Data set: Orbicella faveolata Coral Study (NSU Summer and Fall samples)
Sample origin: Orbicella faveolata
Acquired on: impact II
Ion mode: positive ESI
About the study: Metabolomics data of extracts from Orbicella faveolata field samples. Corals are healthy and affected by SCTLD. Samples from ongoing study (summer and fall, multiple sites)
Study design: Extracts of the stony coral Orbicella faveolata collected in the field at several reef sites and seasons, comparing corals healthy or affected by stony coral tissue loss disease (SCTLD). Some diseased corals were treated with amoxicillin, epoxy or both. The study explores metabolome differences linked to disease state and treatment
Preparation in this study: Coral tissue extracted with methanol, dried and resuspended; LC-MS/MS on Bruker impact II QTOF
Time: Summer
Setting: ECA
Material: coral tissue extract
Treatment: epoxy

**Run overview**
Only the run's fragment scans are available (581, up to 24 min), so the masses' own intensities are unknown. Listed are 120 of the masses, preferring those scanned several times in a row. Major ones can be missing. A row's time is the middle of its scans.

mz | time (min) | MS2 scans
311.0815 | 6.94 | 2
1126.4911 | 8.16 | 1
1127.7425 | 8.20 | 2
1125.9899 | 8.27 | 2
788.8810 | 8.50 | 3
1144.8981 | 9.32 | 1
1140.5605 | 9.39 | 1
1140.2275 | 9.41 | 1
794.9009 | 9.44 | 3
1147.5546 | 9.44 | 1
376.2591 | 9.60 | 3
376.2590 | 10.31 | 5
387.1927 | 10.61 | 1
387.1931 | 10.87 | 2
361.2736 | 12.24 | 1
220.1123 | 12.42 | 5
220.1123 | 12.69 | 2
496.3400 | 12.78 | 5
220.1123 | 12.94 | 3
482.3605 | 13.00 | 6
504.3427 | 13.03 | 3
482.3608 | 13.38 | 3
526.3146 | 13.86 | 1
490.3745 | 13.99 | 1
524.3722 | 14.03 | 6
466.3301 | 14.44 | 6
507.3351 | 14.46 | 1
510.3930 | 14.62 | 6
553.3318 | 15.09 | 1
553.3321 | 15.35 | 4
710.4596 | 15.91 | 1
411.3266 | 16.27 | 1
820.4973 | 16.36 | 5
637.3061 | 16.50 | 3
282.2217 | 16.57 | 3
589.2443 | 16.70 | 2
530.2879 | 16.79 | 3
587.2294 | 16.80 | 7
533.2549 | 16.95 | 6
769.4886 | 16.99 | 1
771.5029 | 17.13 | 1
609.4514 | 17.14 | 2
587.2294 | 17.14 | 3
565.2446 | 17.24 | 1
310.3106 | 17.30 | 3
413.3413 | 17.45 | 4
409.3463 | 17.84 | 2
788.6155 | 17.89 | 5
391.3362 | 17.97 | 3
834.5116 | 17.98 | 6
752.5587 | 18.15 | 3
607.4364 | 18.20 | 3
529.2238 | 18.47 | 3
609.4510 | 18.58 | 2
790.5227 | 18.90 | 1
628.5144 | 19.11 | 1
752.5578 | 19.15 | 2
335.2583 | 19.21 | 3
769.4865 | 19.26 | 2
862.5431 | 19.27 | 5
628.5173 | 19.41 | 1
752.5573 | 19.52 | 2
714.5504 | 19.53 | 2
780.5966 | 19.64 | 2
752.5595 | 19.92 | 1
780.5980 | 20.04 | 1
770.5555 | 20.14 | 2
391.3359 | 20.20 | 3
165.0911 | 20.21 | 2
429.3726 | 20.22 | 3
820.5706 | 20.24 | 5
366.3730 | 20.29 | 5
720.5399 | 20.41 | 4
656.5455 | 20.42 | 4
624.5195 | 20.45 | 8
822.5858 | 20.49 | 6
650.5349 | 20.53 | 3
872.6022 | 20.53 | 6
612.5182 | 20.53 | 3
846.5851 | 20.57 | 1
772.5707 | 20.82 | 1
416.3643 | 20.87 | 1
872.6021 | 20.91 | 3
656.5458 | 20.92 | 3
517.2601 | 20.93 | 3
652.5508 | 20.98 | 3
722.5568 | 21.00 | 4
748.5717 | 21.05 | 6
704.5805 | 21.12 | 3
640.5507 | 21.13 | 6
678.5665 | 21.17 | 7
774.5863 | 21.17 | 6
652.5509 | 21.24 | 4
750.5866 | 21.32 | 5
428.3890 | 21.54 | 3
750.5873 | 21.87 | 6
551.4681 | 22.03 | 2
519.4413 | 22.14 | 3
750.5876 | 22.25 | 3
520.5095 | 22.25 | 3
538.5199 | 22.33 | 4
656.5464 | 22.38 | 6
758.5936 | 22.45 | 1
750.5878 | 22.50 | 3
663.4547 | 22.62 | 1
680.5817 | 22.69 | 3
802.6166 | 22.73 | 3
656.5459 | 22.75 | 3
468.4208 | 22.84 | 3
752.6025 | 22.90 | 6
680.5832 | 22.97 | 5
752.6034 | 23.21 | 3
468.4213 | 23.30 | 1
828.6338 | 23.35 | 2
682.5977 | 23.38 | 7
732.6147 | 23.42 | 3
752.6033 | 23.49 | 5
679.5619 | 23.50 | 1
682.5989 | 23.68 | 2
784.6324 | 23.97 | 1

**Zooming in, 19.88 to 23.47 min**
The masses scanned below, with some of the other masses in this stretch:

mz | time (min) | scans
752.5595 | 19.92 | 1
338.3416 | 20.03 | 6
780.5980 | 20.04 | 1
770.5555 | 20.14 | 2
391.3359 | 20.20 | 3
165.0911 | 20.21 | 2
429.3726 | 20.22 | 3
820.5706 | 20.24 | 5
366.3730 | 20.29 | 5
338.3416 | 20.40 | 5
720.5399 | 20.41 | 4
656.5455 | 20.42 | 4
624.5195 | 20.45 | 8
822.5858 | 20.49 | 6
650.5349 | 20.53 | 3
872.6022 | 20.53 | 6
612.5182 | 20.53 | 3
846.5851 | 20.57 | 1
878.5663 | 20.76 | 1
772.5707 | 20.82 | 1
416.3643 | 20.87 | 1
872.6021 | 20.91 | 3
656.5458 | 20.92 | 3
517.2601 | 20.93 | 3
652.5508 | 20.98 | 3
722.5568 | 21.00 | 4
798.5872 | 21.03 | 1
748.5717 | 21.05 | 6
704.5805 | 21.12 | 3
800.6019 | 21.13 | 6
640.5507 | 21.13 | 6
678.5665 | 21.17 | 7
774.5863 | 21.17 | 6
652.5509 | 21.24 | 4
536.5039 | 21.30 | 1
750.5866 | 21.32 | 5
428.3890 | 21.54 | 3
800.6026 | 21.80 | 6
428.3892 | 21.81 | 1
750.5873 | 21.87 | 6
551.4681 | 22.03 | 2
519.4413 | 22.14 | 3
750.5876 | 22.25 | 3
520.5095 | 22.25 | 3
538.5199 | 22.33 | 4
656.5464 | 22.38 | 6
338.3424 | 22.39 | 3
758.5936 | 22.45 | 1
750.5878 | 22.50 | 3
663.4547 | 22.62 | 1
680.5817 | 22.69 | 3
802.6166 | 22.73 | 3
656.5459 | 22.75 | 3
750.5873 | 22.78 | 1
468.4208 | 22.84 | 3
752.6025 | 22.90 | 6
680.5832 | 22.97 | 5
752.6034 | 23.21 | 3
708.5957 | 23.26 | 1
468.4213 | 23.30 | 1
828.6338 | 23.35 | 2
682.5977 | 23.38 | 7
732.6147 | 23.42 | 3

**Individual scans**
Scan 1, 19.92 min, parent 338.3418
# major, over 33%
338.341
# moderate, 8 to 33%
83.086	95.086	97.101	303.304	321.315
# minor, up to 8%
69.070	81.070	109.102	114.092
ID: Tentative: FA 22:1 amide (C22H43NO, [M+H]+). (fatty acid amide).
Annotated peaks:
- 338.341 = precursor
- 321.315 = C22H41O+ (loss of NH3)
- 114.092 = C6H12NO+
- 109.102 = C8H13+
- 97.101 = C7H13+
- 95.086 = C7H11+
- 83.086 = C6H11+
- 81.070 = C6H9+
- 69.070 = C5H9+

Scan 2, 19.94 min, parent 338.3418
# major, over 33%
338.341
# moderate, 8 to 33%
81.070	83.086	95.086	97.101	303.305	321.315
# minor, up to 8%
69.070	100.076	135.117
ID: Level 3: C22H43NO | [M+H]+ | FA 22:1 amide or isomer. (fatty acid amide).
Annotated peaks:
- 338.341 = precursor
- 321.315 = C22H41O+ (loss of NH3)
- 303.305 = C22H39+ (loss of H2O + NH3)
- 135.117 = C10H15+
- 100.076 = C5H10NO+
- 97.101 = C7H13+
- 95.086 = C7H11+
- 83.086 = C6H11+
- 81.070 = C6H9+
- 69.070 = C5H9+

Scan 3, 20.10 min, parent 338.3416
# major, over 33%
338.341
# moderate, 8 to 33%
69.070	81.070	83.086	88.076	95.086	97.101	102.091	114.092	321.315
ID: C22H43NO, [M+H]+: FA 22:1 amide or an isomer (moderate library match). (fatty acid amide).
Annotated peaks:
- 338.341 = precursor
- 321.315 = C22H41O+ (loss of NH3)
- 114.092 = C6H12NO+
- 97.101 = C7H13+
- 95.086 = C7H11+
- 83.086 = C6H11+
- 81.070 = C6H9+
- 69.070 = C5H9+

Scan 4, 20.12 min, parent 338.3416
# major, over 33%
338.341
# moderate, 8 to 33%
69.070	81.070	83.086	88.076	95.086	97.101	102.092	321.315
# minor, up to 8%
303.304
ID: Tentative: FA 22:1 amide (C22H43NO, [M+H]+). The chain is known only by its carbons and double bonds. Belongs to fatty acid amide.
Annotated peaks:
- 338.341 = precursor
- 321.315 = C22H41O+ (loss of NH3)
- 97.101 = C7H13+
- 95.086 = C7H11+
- 83.086 = C6H11+
- 81.070 = C6H9+
- 69.070 = C5H9+

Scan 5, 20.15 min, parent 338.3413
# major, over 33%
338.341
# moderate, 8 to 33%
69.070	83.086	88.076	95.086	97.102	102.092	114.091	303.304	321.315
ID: [M+H]+ of C22H43NO. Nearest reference: FA 22:1 amide; the fit is partial. (fatty acid amide).
Annotated peaks:
- 338.341 = precursor
- 321.315 = C22H41O+ (loss of NH3)
- 303.304 = C22H39+ (loss of H2O + NH3)
- 114.091 = C6H12NO+
- 97.102 = C7H13+
- 95.086 = C7H11+
- 83.086 = C6H11+
- 69.070 = C5H9+

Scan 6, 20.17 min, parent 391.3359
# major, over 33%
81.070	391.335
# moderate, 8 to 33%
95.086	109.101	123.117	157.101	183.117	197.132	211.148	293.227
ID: Composition C29H43+; not identified further. Likely class: Steroids and steroid derivatives.
Annotated peaks:
- 391.335 = precursor
- 293.227 = C22H29+ (loss of C7H14)
- 211.148 = C16H19+
- 197.132 = C15H17+
- 183.117 = C14H15+
- 157.101 = C12H13+
- 123.117 = C9H15+
- 109.101 = C8H13+
- 95.086 = C7H11+
- 81.070 = C6H9+

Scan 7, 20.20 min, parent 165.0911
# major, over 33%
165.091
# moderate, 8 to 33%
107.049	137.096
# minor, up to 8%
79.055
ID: C10H13O2+; most likely C10H12O2 as [M+H]+. No structure assigned.
Annotated peaks:
- 165.091 = precursor
- 137.096 = C9H13O+ (loss of CO)
- 107.049 = C7H7O+ (loss of C3H6O)
- 79.055 = C6H7+ (loss of C4H6O2)
Chance of each structure for C10H12O2 [M+H]+:
- CC(C)C1=CC=CC2(C=O)OC12: 0.22
- 2,6-dioxabicyclo[5.5.0]dodeca-1(7),8,11-triene, C1=CC2=C(C=CC1)OCCCO2: 0.07
- 4,5-bis(ethenyl)-3,3-dimethylfuran-2-one, C=CC1=C(C=C)C(C)(C)C(=O)O1: 0.04
- 5-methoxy-2,4-dimethylbenzaldehyde, COc1cc(C=O)c(C)cc1C: 0.03
- not listed: 0.64

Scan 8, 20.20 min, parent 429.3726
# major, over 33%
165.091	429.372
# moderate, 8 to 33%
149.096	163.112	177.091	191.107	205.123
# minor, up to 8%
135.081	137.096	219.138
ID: Composition C29H49O2+; not identified further. Likely class: Prenol lipids.
Annotated peaks:
- 429.372 = precursor
- 205.123 = C13H17O2+
- 191.107 = C12H15O2+
- 177.091 = C11H13O2+
- 165.091 = C10H13O2+
- 163.112 = C11H15O+
- 149.096 = C10H13O+
- 137.096 = C9H13O+
Chance of each structure for C29H48O2 [M+H]+:
- Cc1c(C)c2c(c(C)c1O)CCC(C)(C=CCC(C)CCCC(C)CCCC(C)C)O2: 0.26
- not listed: 0.74

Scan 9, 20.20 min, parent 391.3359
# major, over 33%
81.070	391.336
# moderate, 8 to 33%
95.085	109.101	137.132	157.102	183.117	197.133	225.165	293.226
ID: Composition C29H43+; not identified further. Likely class: Steroids and steroid derivatives.
Annotated peaks:
- 391.336 = precursor
- 293.226 = C22H29+ (loss of C7H14)
- 225.165 = C17H21+
- 197.133 = C15H17+
- 183.117 = C14H15+
- 157.102 = C12H13+
- 137.132 = C10H17+
- 109.101 = C8H13+
- 95.085 = C7H11+
- 81.070 = C6H9+

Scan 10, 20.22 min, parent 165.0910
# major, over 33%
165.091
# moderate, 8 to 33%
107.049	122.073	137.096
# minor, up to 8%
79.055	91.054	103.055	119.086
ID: Composition C10H13O2+; not identified further.
Annotated peaks:
- 165.091 = precursor
- 137.096 = C9H13O+ (loss of CO)
- 122.073 = C8H10O+•
- 119.086 = C9H11+ (loss of CH2O2)
- 107.049 = C7H7O+ (loss of C3H6O)
- 103.055 = C8H7+ (loss of C2H6O2)
- 91.054 = C7H7+ (loss of C3H6O2)
- 79.055 = C6H7+ (loss of C4H6O2)

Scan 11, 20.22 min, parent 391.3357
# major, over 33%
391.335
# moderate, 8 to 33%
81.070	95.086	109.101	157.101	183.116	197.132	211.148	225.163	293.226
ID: Composition C29H43+; not identified further. Likely class: Steroids and steroid derivatives.
Annotated peaks:
- 391.335 = precursor
- 211.148 = C16H19+
- 197.132 = C15H17+
- 157.101 = C12H13+
- 109.101 = C8H13+
- 95.086 = C7H11+
- 81.070 = C6H9+

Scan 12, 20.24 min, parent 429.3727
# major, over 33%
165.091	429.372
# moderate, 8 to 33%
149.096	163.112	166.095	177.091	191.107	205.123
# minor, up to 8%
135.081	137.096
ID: Composition C29H49O2+; not identified further. Likely class: Prenol lipids.
Annotated peaks:
- 429.372 = precursor
- 205.123 = C13H17O2+
- 191.107 = C12H15O2+
- 177.091 = C11H13O2+
- 165.091 = C10H13O2+
- 163.112 = C11H15O+
- 149.096 = C10H13O+
- 137.096 = C9H13O+
Chance of each structure for C29H48O2 [M+H]+:
- Cc1c(C)c2c(c(C)c1O)CCC(C)(C=CCC(C)CCCC(C)CCCC(C)C)O2: 0.26
- not listed: 0.74

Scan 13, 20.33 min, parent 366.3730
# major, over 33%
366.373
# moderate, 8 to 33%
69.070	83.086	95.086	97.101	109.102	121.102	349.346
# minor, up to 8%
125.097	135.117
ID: Composition C24H48NO+; not identified further.
Annotated peaks:
- 366.373 = precursor
- 349.346 = C24H45O+ (loss of NH3)
- 135.117 = C10H15+
- 125.097 = C8H13O+
- 121.102 = C9H13+
- 109.102 = C8H13+
- 97.101 = C7H13+
- 95.086 = C7H11+
- 83.086 = C6H11+
- 69.070 = C5H9+

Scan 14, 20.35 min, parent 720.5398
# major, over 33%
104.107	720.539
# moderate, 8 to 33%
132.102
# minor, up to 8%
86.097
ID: C42H74NO8+; most likely C42H73NO8 as [M+H]+. No structure assigned. Likely class: Glycerolipids.
Annotated peaks:
- 720.539 = precursor
- 132.102 = C6H14NO2+
- 104.107 = C5H14NO+

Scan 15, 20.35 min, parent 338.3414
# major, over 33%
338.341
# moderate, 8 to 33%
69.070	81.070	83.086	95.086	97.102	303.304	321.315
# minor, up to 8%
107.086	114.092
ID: Tentative: FA 22:1 amide (C22H43NO, [M+H]+). Class: fatty acid amide.
Annotated peaks:
- 338.341 = precursor
- 321.315 = C22H41O+ (loss of NH3)
- 114.092 = C6H12NO+
- 107.086 = C8H11+
- 97.102 = C7H13+
- 95.086 = C7H11+
- 83.086 = C6H11+
- 81.070 = C6H9+
- 69.070 = C5H9+

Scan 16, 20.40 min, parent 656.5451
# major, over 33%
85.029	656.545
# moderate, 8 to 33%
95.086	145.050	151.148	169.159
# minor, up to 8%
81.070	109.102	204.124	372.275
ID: Small ions: 151.148 C11H19+, 109.102 C8H13+, 95.086 C7H11+, 85.029 C4H5O2+, 81.070 C6H9+. Formula candidates: C36H75NNaO7+ 0.09.

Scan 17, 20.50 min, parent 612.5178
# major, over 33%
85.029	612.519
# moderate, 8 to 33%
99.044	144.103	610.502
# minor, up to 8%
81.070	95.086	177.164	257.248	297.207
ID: Small ions: 144.103 C7H14NO2+, 95.086 C7H11+, 85.029 C4H5O2+, 81.070 C6H9+.

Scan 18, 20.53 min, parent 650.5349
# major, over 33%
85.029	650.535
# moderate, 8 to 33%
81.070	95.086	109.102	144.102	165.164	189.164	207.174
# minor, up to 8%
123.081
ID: Formula candidates: C39H72NO6+ 0.73. Assuming C39H72NO6+: assigned product ions: 207.174 C14H23O+, 189.164 C14H21+, 165.164 C12H21+, 123.081 C8H11O+, 109.102 C8H13+, 95.086 C7H11+, 85.029 C4H5O2+, 81.070 C6H9+.

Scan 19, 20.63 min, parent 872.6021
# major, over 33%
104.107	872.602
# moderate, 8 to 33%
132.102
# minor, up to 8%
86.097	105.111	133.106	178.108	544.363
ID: Ion formula probably C54H82NO8+.
Annotated peaks:
- 872.602 = precursor
- 544.363 = C32H50NO6+
- 178.108 = C7H16NO4+
- 132.102 = C6H14NO2+
- 104.107 = C5H14NO+
- 86.097 = C5H12N+

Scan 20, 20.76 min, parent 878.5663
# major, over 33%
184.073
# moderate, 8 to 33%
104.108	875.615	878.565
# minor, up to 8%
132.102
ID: Likely the lipid PC 44:12 (C52H80NO8P, [M+H]+).
Annotated peaks:
- 878.565 = precursor
- 184.073 = C5H15NO4P+
- 132.102 = C6H14NO2+
- 104.108 = C5H14NO+

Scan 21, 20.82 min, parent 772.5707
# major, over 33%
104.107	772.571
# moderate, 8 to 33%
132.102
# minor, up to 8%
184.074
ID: Ion formula probably C46H78NO8+.
Annotated peaks:
- 772.571 = precursor
- 132.102 = C6H14NO2+
- 104.107 = C5H14NO+

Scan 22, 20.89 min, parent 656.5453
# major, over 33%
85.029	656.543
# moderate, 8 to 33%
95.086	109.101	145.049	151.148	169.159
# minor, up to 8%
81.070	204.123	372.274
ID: Small ions: 151.148 C11H19+, 109.101 C8H13+, 95.086 C7H11+, 85.029 C4H5O2+, 81.070 C6H9+.

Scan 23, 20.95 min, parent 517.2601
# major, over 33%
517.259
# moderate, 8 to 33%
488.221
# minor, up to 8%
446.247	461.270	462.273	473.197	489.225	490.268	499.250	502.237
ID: Ion formula probably C33H33N4O2+. Likely class: Tetrapyrroles and derivatives.
Annotated peaks:
- 517.259 = precursor
- 502.237 = C32H30N4O2+•
- 499.250 = C33H31N4O+ (loss of H2O)
- 488.221 = C31H28N4O2+•
- 473.197 = C30H25N4O2+ (loss of C3H8)
- 461.270 = C31H33N4+ (loss of C2O2)
Chance of each structure for C33H32N4O2 [M+H]+:
- C=Cc1c(C)c2cc3nc4c5c6[nH]c(cc7nc(cc1[nH]2)C(C)=C7CC)c(C)c6C(=O)C5=C(O)CCC4C3C: 0.44
- not listed: 0.56

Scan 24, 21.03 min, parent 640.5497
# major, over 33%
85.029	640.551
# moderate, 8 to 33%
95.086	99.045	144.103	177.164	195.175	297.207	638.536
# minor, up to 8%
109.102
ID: Formula candidates: C38H74NO6+ 0.70. Assuming C38H74NO6+: fragment formulas: 297.207 C17H29O4+, 195.175 C13H23O+, 177.164 C13H21+, 109.102 C8H13+, 99.045 C5H7O2+, 95.086 C7H11+, 85.029 C4H5O2+.

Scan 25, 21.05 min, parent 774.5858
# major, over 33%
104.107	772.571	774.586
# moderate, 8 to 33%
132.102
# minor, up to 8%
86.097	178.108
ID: Ion formula probably C46H80NO8+.
Annotated peaks:
- 774.586 = precursor
- 178.108 = C7H16NO4+
- 132.102 = C6H14NO2+
- 104.107 = C5H14NO+

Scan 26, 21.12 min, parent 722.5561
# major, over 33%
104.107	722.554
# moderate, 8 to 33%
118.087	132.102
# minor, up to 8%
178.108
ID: Formula candidates: C42H76NO8+ 0.72. Top candidate: [M+H]+ of C42H75NO8. Assuming C42H76NO8+: fragment formulas: 178.108 C7H16NO4+, 132.102 C6H14NO2+, 118.087 C5H12NO2+, 104.107 C5H14NO+.

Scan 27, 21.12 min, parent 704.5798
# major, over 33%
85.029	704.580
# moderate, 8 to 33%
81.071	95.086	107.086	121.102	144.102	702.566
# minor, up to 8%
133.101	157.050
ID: Small ions: 133.101 C10H13+, 121.102 C9H13+, 107.086 C8H11+, 95.086 C7H11+, 85.029 C4H5O2+, 81.071 C6H9+. Formula candidates: C43H78NO6+ 0.13.

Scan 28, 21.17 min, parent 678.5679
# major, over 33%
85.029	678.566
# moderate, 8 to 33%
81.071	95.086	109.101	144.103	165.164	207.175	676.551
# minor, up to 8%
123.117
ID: C41H76NO6+; most likely C41H76NO6 as [M]+. No structure assigned. This scan alone may not settle the call.
Annotated peaks:
- 678.566 = precursor
- 207.175 = C14H23O+
- 165.164 = C12H21+
- 144.103 = C7H14NO2+
- 123.117 = C9H15+
- 109.101 = C8H13+
- 95.086 = C7H11+
- 85.029 = C4H5O2+
- 81.071 = C6H9+

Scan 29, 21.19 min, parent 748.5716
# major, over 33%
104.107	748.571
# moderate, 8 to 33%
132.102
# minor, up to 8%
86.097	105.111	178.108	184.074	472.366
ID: Ion formula probably C44H78NO8+.
Annotated peaks:
- 748.571 = precursor
- 178.108 = C7H16NO4+
- 132.102 = C6H14NO2+
- 104.107 = C5H14NO+

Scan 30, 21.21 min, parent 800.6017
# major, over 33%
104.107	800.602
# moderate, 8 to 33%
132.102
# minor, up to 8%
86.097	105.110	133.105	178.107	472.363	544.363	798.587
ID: Ion formula probably C48H82NO8+.
Annotated peaks:
- 800.602 = precursor
- 472.363 = C26H50NO6+
- 178.107 = C7H16NO4+
- 132.102 = C6H14NO2+
- 104.107 = C5H14NO+
- 86.097 = C5H12N+

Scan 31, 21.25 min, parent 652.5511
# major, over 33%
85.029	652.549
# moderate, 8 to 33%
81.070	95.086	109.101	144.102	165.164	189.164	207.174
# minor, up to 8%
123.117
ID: Formula candidates: C39H74NO6+ 0.81. Assuming C39H74NO6+: assigned ions: 207.174 C14H23O+, 189.164 C14H21+, 165.164 C12H21+, 123.117 C9H15+, 109.101 C8H13+, 95.086 C7H11+, 85.029 C4H5O2+, 81.070 C6H9+.

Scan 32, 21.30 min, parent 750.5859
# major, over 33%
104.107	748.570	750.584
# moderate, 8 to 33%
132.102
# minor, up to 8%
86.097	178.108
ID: Small ions: 104.107 C5H14NO+. Formula candidates: C42H81NNaO8+ 0.20.

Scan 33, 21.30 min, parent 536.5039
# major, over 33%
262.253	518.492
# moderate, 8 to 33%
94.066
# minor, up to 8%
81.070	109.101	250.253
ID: C34H66NO3+; most likely C34H65NO3 as [M+H]+. No structure assigned. Likely class: Sphingolipids.
Annotated peaks:
- 262.253 = C18H32N+
- 250.253 = C17H32N+
- 94.066 = C6H8N+

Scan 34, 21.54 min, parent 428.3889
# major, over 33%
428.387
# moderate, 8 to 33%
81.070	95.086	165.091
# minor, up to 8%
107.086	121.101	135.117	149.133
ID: Small ions: 149.133 C11H17+, 135.117 C10H15+, 121.101 C9H13+, 107.086 C8H11+, 95.086 C7H11+, 81.070 C6H9+.

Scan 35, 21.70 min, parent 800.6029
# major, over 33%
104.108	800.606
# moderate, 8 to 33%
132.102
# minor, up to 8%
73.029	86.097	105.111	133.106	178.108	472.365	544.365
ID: Ion formula probably C48H82NO8+.
Annotated peaks:
- 800.606 = precursor
- 544.365 = C32H50NO6+
- 472.365 = C26H50NO6+
- 178.108 = C7H16NO4+
- 132.102 = C6H14NO2+
- 104.108 = C5H14NO+
- 86.097 = C5H12N+

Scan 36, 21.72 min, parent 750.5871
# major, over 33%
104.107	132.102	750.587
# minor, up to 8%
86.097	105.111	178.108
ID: Composition C44H80NO8+; not identified further. Likely class: Glycerolipids.
Annotated peaks:
- 750.587 = precursor
- 178.108 = C7H16NO4+
- 132.102 = C6H14NO2+
- 104.107 = C5H14NO+

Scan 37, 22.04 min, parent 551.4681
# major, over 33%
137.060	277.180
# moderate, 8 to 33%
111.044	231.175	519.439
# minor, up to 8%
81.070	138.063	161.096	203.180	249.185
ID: Formula candidates: C34H63O5+ 0.88. Assuming C34H63O5+: assigned ions: 277.180 C17H25O3+, 249.185 C16H25O2+, 231.175 C16H23O+, 203.180 C15H23+, 137.060 C8H9O2+, 111.044 C6H7O2+, 81.070 C6H9+.

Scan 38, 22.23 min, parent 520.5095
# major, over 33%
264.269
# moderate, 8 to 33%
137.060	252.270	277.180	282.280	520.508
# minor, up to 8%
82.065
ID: [M+H-H2O]+ of Cer 18:1;O2/16:0, C34H67NO3 (rule-based lipid annotation). Double-bond positions are not determined.
Annotated peaks:
- 520.508 = precursor
- 282.280 = C18H36NO+
- 264.269 = C18H34N+
- 252.270 = C17H34N+
- 137.060 = C8H9O2+

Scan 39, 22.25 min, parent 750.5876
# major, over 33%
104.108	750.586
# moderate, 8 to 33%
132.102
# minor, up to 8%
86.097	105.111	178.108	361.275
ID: Formula candidates: C44H80NO8+ 0.75. Top candidate: [M+H]+ of C44H79NO8. Assuming C44H80NO8+: fragments: 178.108 C7H16NO4+, 132.102 C6H14NO2+, 104.108 C5H14NO+.

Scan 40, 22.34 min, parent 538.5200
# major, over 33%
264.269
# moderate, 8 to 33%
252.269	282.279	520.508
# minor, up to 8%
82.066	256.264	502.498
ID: The fragments point to ceramide: Cer 18:1;O2/16:0, C34H67NO3, [M+H]+.
Annotated peaks:
- 520.508 = C34H66NO2+ (loss of H2O)
- 282.279 = C18H36NO+
- 264.269 = C18H34N+
- 252.269 = C17H34N+

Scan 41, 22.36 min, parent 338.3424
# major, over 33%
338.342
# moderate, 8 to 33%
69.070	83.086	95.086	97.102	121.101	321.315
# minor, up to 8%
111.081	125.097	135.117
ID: Composition C22H44NO+; not identified further. Likely class: Fatty Acyls.
Annotated peaks:
- 338.342 = precursor
- 321.315 = C22H41O+ (loss of NH3)
- 135.117 = C10H15+
- 125.097 = C8H13O+
- 121.101 = C9H13+
- 111.081 = C7H11O+
- 97.102 = C7H13+
- 95.086 = C7H11+
- 83.086 = C6H11+
- 69.070 = C5H9+

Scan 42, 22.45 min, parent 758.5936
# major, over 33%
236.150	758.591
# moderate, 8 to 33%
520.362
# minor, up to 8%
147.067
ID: Ion formula probably C46H80NO7+.
Annotated peaks:
- 758.591 = precursor
- 236.150 = C10H22NO5+
- 147.067 = C6H11O4+

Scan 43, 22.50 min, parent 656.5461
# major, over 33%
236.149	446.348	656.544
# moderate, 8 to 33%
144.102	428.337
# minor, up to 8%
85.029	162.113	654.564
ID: Fragments are those of a DGTS or DGTA betaine lipid. Mass fits DGTS 28:0, C38H73NO7, as [M+H]+. Only the total of carbons and double bonds is known.
Annotated peaks:
- 656.544 = precursor
- 446.348 = C24H48NO6+
- 428.337 = C24H46NO5+
- 236.149 = C10H22NO5+
- 162.113 = C7H16NO3+
- 144.102 = C7H14NO2+

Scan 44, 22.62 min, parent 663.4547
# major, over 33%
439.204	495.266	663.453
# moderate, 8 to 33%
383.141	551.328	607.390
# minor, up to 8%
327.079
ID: Composition C42H64O4P+; not identified further. Likely class: Organic phosphoric acids and derivatives.
Annotated peaks:
- 663.453 = precursor
- 551.328 = C34H48O4P+
- 495.266 = C30H40O4P+
- 439.204 = C26H32O4P+
- 383.141 = C22H24O4P+

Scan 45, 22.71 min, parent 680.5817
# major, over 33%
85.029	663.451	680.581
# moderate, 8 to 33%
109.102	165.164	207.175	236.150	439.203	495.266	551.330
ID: Small ions: 165.164 C12H21+, 109.102 C8H13+, 85.029 C4H5O2+.

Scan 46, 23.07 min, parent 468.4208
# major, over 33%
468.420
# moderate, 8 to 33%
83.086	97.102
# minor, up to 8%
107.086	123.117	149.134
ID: Best formula C32H53NO as [M+H]+; not identified further.
Annotated peaks:
- 468.420 = precursor
- 149.134 = C11H17+
- 123.117 = C9H15+
- 107.086 = C8H11+
- 97.102 = C7H13+
- 83.086 = C6H11+

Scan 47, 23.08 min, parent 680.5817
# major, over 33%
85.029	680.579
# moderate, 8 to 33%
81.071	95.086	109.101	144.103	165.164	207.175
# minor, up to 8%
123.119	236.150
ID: Formula candidates: C41H78NO6+ 0.78. Assuming C41H78NO6+: fragments: 236.150 C10H22NO5+, 207.175 C14H23O+, 165.164 C12H21+, 109.101 C8H13+, 95.086 C7H11+, 85.029 C4H5O2+, 81.071 C6H9+.

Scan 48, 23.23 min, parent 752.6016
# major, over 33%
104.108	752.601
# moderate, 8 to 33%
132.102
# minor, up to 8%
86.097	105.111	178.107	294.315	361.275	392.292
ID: Formula candidates: C44H82NO8+ 0.53. Top candidate: [M+H]+ of C44H81NO8. Assuming C44H82NO8+: assigned ions: 361.275 C23H37O3+, 178.107 C7H16NO4+, 132.102 C6H14NO2+, 104.108 C5H14NO+.

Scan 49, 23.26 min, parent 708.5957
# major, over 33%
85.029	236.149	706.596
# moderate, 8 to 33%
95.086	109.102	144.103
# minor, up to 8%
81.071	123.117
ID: Small ions: 123.117 C9H15+, 109.102 C8H13+, 95.086 C7H11+, 85.029 C4H5O2+, 81.071 C6H9+.

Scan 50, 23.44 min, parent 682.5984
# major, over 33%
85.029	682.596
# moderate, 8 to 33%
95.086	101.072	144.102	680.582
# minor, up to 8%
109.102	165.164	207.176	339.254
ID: Formula candidates: C41H80NO6+ 0.85. Assuming C41H80NO6+: fragments: 339.254 C20H35O4+, 207.176 C14H23O+, 165.164 C12H21+, 109.102 C8H13+, 95.086 C7H11+, 85.029 C4H5O2+.

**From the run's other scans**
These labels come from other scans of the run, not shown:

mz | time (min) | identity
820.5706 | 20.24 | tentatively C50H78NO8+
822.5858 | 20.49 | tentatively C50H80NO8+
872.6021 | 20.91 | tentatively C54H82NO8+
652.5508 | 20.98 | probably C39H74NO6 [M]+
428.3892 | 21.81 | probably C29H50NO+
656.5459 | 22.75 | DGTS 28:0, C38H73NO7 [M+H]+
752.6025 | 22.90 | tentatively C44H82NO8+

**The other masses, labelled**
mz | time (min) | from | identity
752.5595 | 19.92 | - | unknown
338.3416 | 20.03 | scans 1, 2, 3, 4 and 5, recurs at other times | tentatively FA 22:1 amide or an isomer, C22H43NO [M+H]+, usually a lab contaminant (perhaps background, or a peak's tail)
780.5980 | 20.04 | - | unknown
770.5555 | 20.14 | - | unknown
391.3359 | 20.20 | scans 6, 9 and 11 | C29H43+
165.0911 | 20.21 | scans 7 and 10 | probably C10H12O2 [M+H]+
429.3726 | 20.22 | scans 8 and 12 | C29H49O2+
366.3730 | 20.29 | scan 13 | C24H48NO+
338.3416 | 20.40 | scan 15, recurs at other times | tentatively FA 22:1 amide or an isomer, C22H43NO [M+H]+, usually a lab contaminant (perhaps background, or a peak's tail)
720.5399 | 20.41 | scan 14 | probably C42H73NO8 [M+H]+
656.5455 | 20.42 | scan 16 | unknown
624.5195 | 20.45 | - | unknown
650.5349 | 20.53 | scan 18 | unknown
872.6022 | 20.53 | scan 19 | tentatively C54H82NO8+
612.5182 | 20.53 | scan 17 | unknown
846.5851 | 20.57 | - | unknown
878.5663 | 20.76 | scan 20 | likely PC 44:12, C52H80NO8P [M+H]+
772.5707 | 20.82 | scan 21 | tentatively C46H78NO8+
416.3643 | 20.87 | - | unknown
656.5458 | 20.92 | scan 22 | unknown
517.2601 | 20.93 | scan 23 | tentatively C33H33N4O2+
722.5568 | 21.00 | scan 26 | unknown
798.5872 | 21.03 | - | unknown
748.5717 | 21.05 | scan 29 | tentatively C44H78NO8+
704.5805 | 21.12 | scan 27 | unknown
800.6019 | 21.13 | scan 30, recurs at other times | tentatively C48H82NO8+ (perhaps background, or a peak's tail)
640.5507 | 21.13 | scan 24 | unknown
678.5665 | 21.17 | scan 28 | probably C41H76NO6 [M]+
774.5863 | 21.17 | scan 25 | tentatively C46H80NO8+
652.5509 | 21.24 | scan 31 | unknown
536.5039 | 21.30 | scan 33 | probably C34H65NO3 [M+H]+
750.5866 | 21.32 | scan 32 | unknown
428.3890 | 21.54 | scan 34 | unknown
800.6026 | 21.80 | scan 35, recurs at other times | tentatively C48H82NO8+ (perhaps background, or a peak's tail)
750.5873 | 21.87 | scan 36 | C44H80NO8+
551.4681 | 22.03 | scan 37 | unknown
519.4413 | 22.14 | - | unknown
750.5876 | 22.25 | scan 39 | unknown
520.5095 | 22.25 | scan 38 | Cer 18:1;O2/16:0, C34H67NO3 [M+H-H2O]+
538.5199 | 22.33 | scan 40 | Cer 18:1;O2/16:0, C34H67NO3 [M+H]+
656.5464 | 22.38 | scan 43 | DGTS 28:0, C38H73NO7 [M+H]+
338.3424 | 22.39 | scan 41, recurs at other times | C22H44NO+ (perhaps background, or a peak's tail)
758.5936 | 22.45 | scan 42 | tentatively C46H80NO7+
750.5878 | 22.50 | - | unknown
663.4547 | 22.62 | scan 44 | C42H64O4P+
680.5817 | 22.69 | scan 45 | unknown
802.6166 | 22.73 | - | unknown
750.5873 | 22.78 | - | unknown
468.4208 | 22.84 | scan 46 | probably C32H53NO [M+H]+
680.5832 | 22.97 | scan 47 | unknown
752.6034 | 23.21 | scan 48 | unknown
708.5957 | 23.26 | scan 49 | unknown
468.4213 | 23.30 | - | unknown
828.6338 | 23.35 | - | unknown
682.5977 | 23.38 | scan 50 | unknown
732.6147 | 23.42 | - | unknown